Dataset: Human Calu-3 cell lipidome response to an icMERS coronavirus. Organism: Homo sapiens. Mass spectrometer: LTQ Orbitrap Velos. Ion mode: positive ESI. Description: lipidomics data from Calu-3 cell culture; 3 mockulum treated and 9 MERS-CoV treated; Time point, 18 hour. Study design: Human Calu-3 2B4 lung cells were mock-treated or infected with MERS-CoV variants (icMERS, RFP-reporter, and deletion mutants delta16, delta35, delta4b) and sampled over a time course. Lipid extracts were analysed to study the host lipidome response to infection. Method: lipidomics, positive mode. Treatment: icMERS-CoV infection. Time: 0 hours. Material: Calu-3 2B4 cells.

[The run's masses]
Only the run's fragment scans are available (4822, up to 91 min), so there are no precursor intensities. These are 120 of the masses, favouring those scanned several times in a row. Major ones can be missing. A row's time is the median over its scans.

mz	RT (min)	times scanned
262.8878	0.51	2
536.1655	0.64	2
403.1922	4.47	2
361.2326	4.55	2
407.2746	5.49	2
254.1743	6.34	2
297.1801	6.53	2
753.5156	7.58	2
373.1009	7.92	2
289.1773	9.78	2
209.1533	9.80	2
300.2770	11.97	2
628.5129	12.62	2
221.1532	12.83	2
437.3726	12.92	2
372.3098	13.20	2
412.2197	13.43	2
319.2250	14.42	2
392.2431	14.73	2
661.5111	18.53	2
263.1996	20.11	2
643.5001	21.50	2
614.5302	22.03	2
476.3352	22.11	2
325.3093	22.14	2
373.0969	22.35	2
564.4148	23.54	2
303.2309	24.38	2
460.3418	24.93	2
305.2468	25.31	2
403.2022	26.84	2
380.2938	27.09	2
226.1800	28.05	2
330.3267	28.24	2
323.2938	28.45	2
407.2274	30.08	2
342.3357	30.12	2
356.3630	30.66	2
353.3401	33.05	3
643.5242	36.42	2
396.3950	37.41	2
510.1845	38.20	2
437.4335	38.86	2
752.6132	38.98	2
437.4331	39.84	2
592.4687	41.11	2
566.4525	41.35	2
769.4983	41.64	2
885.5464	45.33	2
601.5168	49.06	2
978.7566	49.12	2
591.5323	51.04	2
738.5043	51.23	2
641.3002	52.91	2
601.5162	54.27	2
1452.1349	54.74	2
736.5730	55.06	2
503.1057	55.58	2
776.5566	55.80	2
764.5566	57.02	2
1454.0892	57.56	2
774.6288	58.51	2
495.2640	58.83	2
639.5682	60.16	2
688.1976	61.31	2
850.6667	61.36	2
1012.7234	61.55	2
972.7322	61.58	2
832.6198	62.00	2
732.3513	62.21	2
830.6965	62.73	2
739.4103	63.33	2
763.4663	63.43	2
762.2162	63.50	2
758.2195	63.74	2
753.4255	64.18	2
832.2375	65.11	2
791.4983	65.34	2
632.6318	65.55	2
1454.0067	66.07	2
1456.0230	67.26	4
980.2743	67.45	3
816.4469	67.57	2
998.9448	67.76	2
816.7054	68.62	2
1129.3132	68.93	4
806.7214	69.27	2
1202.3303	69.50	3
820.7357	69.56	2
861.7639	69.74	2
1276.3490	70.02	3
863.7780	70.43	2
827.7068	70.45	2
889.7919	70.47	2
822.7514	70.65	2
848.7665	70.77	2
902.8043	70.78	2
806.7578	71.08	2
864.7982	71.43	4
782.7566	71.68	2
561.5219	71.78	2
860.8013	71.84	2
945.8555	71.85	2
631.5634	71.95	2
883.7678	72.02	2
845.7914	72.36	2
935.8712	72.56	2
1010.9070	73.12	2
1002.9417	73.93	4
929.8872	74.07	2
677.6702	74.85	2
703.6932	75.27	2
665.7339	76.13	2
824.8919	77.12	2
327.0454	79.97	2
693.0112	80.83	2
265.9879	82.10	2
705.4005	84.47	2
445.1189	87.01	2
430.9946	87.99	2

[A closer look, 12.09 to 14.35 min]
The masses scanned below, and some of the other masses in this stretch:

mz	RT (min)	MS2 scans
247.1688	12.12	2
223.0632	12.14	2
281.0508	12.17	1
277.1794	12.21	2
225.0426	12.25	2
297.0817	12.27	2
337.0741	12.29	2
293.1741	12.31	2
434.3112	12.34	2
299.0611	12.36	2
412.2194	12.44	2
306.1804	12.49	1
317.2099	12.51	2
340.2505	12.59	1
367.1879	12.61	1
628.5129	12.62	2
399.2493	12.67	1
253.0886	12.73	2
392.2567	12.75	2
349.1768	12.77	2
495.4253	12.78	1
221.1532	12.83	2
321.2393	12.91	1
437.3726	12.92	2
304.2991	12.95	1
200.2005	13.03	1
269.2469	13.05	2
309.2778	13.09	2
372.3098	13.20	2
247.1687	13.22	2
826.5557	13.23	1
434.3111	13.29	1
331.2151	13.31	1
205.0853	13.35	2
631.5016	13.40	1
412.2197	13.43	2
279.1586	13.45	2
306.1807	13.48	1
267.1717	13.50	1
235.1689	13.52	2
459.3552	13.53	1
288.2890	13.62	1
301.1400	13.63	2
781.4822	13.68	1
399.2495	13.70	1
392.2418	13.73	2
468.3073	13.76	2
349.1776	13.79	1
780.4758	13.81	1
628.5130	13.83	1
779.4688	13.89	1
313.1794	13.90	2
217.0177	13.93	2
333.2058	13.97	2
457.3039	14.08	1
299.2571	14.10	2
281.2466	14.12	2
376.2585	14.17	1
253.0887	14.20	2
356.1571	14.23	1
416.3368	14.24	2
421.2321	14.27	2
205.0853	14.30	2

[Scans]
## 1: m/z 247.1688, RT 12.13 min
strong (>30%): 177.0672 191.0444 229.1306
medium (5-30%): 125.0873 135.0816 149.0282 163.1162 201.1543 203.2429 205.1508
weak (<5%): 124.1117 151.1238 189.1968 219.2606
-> Composition C16H23O2+; not identified further. A better scan would help confirm this. Some main peaks are unassigned, so the spectrum may be mixed.

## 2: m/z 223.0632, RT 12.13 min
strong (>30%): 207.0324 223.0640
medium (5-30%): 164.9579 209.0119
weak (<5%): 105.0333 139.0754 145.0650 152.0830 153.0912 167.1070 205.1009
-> Reads as siloxane background ion. Estimated probability 0.95.

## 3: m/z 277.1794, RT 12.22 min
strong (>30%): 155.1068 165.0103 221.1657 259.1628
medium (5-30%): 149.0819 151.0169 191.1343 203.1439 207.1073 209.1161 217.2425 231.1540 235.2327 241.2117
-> Best ion formula, uncertain: C17H25O3+. Some main peaks are unassigned, so the spectrum may be mixed.

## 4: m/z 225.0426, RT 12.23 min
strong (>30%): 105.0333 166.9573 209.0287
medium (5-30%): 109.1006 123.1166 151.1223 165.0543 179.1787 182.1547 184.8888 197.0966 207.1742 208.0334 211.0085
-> No formula scored well. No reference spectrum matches.

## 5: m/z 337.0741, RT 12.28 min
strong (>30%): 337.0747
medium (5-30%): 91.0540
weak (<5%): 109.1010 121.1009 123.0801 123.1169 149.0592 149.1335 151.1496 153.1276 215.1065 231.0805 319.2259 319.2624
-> Low-mass fragments fit 123.1169 C9H15+, 121.1009 C9H13+, 109.1010 C8H13+, 91.0540 C7H7+. Often a marker: 91.0540 (benzyl or tropylium); isomers are possible. No formula scored well. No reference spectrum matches.

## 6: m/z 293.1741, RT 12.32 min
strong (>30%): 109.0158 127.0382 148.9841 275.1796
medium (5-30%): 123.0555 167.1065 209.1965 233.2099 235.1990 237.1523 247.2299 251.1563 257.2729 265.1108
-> Composition C17H25O4+; not identified further. A better scan would help confirm this. Some main peaks are unassigned, so the spectrum may be mixed.

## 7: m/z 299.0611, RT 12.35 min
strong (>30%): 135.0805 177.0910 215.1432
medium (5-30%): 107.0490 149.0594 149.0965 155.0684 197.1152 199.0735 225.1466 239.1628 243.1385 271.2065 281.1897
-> No formula scored well. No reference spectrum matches.

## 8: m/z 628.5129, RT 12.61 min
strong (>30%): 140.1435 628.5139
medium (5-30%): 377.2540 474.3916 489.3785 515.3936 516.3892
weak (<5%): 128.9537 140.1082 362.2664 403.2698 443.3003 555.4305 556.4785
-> Formula candidates: C36H70NO7+, score 0.78. Assuming C36H70NO7+: assigned ions: 516.3892 C28H54NO7+, 515.3936 C29H55O7+, 489.3785 C27H53O7+, 403.2698 C21H39O7+, 377.2540 C19H37O7+, 140.1435 C9H18N+. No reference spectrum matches.

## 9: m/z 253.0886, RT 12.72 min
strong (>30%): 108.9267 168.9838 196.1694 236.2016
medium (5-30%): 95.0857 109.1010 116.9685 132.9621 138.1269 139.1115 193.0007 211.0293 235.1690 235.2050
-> Low-mass fragments fit 109.1010 C8H13+, 95.0857 C7H11+. No formula scored well. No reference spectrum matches.

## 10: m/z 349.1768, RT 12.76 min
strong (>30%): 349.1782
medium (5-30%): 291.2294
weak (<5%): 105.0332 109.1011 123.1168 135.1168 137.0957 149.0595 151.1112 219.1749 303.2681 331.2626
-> Low-mass fragments fit 123.1168 C9H15+, 109.1011 C8H13+. No formula scored well. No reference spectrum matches.

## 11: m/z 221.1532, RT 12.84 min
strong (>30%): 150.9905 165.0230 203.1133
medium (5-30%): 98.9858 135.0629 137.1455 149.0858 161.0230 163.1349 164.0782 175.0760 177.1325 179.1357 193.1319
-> Composition C14H21O2+; not identified further. A better scan would help confirm this. Some main peaks are unassigned, so the spectrum may be mixed.

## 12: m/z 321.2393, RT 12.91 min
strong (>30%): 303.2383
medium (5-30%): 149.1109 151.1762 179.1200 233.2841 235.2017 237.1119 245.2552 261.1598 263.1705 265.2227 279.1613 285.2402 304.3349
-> Best ion formula, uncertain: C18H34NaO3+. The call may need more than this one scan. Some main peaks are unassigned, so the spectrum may be mixed.

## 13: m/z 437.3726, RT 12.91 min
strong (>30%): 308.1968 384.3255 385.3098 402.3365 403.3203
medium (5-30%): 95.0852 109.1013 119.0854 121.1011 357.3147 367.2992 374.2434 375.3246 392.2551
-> Precursor loses H2O + NH3 to 402.3365. Low-mass fragments fit 121.1011 C9H13+, 119.0854 C9H11+, 109.1013 C8H13+, 95.0852 C7H11+. No formula scored well. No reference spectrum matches.

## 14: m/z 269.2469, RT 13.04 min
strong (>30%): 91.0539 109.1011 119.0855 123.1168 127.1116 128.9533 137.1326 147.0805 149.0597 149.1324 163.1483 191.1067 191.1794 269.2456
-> Likely formula C17H32O2 ([M+H]+, ion C17H33O2+). Estimated probability 0.84.
Assigned peaks:
  91.0539 C7H7+
  109.1011 C8H13+
  119.0855 C9H11+
  123.1168 C9H15+
  127.1116 C8H15O+
  137.1326 C10H17+
  191.1794 C14H23+
  269.2456 precursor

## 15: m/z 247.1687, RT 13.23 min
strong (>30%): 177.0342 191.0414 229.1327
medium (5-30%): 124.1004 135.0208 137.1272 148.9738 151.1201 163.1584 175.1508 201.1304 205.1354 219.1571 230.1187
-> Composition C16H23O2+; not identified further. A better scan would help confirm this. Some main peaks are unassigned, so the spectrum may be mixed.

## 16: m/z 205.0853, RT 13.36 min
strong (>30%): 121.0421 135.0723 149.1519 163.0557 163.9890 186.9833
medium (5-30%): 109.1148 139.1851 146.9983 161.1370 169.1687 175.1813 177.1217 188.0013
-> Composition C12H13O3+; not identified further. A better scan would help confirm this. Some main peaks are unassigned, so the spectrum may be mixed.

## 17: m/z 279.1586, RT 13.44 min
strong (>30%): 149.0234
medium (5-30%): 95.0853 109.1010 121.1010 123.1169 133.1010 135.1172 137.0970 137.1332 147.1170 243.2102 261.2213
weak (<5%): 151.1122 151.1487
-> Likely formula C16H22O4 ([M+H]+, ion C16H23O4+). Estimated probability 0.96. Class: Benzene and substituted derivatives.
Assigned peaks:
  95.0853 C7H11+
  109.1010 C8H13+
  121.1010 C9H13+
  123.1169 C9H15+
  133.1010 C10H13+
  135.1172 C10H15+
  137.0970 C9H13O+
  137.1332 C10H17+
  147.1170 C11H15+
  149.0234 C8H5O3+
  151.1122 C10H15O+
  151.1487 C11H19+
Structure candidates for C16H22O4 [M+H]+, most likely first:
  0.20 Dibutyl phthalate, CCCCOC(=O)c1ccccc1C(=O)OCCCC
  0.11 Diisobutyl phthalate, CC(C)COC(=O)c1ccccc1C(=O)OCC(C)C
  0.06 MEHP, CCCCC(CC)COC(=O)c1ccccc1C(=O)O
  0.04 Octyl hydrogen phthalate, CCCCCCCCOC(=O)c1ccccc1C(=O)O
  0.59 not listed

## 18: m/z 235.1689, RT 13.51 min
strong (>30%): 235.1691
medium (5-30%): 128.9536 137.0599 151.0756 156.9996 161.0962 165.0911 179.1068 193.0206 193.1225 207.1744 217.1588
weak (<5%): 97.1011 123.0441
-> Likely formula C15H22O2 ([M+H]+, ion C15H23O2+). Estimated probability 0.93.
Assigned peaks:
  97.1011 C7H13+
  123.0441 C7H7O2+
  137.0599 C8H9O2+
  151.0756 C9H11O2+
  161.0962 C11H13O+
  165.0911 C10H13O2+
  179.1068 C11H15O2+
  193.1225 C12H17O2+
  207.1744 C14H23O+
  217.1588 C15H21O+
  235.1691 precursor

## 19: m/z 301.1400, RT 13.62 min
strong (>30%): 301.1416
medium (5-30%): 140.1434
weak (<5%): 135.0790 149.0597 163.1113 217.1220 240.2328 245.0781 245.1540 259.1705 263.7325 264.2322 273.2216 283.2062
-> Best ion formula, uncertain: C16H22NaO4+.

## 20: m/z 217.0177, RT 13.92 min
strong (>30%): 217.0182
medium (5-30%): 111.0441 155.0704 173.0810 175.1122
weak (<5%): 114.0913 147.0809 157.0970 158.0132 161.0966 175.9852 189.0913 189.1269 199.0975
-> Low-mass fragments fit 111.0441 C6H7O2+. No formula scored well. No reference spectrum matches.

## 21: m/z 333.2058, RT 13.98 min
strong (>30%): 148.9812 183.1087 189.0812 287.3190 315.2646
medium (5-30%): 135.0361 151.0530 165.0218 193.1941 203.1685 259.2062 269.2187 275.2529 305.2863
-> Composition C20H29O4+; not identified further. A better scan would help confirm this. Some main peaks are unassigned, so the spectrum may be mixed.

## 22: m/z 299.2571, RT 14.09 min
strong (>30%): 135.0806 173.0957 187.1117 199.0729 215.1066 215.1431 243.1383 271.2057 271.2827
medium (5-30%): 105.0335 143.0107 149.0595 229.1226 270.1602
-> Composition C18H35O3+; not identified further. This ion alone may not settle the call.

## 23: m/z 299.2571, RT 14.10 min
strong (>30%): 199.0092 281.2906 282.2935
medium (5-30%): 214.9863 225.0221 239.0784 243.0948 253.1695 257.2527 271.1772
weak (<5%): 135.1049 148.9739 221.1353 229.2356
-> Best ion formula, uncertain: C18H35O3+. This ion alone may not settle the call. Some main peaks are unassigned, so the spectrum may be mixed.

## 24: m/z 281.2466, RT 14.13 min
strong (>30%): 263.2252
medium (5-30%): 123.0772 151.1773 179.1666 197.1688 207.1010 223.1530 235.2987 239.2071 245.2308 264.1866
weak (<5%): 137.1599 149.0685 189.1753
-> Composition C18H33O2+; not identified further. A better scan would help confirm this. Some main peaks are unassigned, so the spectrum may be mixed.

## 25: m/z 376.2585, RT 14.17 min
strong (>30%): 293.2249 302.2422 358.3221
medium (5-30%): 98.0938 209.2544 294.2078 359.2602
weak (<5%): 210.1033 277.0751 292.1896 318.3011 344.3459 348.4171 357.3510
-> Best ion formula, uncertain: C21H34N3O3+. A better scan would help confirm this.

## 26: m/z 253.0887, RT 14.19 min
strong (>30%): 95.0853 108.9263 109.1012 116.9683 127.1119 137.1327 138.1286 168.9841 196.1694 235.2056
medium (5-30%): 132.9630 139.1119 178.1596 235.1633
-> Low-mass fragments fit 139.1119 C9H15O+, 127.1119 C8H15O+, 109.1012 C8H13+, 95.0853 C7H11+. No formula scored well. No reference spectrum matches.

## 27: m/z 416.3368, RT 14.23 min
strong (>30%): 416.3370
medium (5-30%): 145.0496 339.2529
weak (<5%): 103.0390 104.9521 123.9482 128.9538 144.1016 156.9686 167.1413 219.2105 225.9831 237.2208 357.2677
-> Likely the lipid CAR 16:0;O (C23H45NO5, [M+H]+). Estimated probability 0.76.
Assigned peaks:
  103.0390 C4H7O3+
  144.1016 C7H14NO2+
  145.0496 C6H9O4+
  219.2105 C16H27+
  237.2208 C16H29O+
  339.2529 C20H35O4+
  416.3370 precursor

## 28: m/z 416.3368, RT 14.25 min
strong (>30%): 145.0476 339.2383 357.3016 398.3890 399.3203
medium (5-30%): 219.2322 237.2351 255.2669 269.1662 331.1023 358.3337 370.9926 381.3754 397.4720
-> Best ion formula, uncertain: C23H46NO5+. A better scan would help confirm this. Some main peaks are unassigned, so the spectrum may be mixed.

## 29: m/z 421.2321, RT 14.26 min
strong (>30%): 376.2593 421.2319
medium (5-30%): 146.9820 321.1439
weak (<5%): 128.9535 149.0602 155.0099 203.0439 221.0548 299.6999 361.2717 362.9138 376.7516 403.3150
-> Best ion formula, uncertain: C22H33N2O6+. A better scan would help confirm this.

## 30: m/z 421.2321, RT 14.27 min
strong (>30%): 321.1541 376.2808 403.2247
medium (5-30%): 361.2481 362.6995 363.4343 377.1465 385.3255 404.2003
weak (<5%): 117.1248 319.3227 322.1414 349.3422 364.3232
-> Best ion formula, uncertain: C22H33N2O6+.

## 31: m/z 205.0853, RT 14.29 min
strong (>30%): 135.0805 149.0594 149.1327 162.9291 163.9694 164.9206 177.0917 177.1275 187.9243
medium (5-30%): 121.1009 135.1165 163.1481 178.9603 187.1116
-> Composition C12H13O3+; not identified further. A better scan would help confirm this.

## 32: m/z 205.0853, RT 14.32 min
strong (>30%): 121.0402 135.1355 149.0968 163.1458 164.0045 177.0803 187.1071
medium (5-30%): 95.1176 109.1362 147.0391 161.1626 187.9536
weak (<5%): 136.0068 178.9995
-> Composition C12H13O3+; not identified further. A better scan would help confirm this. Some main peaks are unassigned, so the spectrum may be mixed.

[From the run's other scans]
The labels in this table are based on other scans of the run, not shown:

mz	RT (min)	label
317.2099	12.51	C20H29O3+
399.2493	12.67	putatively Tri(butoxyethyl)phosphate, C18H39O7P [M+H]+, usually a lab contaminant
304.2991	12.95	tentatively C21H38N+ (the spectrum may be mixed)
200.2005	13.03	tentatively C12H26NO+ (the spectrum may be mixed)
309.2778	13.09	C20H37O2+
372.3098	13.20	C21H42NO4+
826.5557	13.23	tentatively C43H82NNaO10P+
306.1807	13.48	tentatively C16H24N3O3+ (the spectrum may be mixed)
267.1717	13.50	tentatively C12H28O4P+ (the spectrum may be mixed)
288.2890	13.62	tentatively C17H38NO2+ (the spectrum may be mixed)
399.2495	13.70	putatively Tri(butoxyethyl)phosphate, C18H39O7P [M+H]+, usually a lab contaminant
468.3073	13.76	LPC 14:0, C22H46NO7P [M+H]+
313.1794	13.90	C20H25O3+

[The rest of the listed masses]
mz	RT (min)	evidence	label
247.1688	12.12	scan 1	probably C16H23O2+ (the spectrum may be mixed)
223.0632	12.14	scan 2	probably a siloxane background ion
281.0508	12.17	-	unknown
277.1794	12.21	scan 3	tentatively C17H25O3+ (the spectrum may be mixed)
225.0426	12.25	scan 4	unknown
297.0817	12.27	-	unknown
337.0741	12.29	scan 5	unknown
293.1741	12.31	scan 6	probably C17H25O4+ (the spectrum may be mixed)
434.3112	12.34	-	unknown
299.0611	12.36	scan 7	unknown
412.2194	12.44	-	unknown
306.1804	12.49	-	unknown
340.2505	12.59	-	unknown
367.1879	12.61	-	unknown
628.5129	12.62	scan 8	unknown
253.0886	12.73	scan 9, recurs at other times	unknown (perhaps background, or a peak's tail)
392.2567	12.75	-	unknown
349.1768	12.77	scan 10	unknown
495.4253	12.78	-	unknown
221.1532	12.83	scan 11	probably C14H21O2+ (the spectrum may be mixed)
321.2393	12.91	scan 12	tentatively C18H34NaO3+ (the spectrum may be mixed)
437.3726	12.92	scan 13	unknown
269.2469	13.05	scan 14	probably C17H32O2 [M+H]+
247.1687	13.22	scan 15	probably C16H23O2+ (the spectrum may be mixed)
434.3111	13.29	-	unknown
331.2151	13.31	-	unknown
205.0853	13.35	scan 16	probably C12H13O3+ (the spectrum may be mixed)
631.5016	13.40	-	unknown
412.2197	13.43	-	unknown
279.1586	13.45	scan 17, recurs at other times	probably C16H22O4 [M+H]+ (perhaps background, or a peak's tail)
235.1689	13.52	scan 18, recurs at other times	probably C15H22O2 [M+H]+ (perhaps background, or a peak's tail)
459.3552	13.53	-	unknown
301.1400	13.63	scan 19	tentatively C16H22NaO4+
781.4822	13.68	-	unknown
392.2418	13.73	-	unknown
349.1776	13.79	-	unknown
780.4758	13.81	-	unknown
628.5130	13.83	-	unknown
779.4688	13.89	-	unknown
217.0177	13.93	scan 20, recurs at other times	unknown (perhaps background, or a peak's tail)
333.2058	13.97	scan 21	probably C20H29O4+ (the spectrum may be mixed)
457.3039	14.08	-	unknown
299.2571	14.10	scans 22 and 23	probably C18H35O3+
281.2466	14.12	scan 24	probably C18H33O2+ (the spectrum may be mixed)
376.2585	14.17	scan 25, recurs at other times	tentatively C21H34N3O3+ (perhaps background, or a peak's tail)
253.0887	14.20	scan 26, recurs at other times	unknown (perhaps background, or a peak's tail)
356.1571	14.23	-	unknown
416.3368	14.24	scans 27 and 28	likely CAR 16:0;O, C23H45NO5 [M+H]+
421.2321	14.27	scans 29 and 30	tentatively C22H33N2O6+
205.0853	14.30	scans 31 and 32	probably C12H13O3+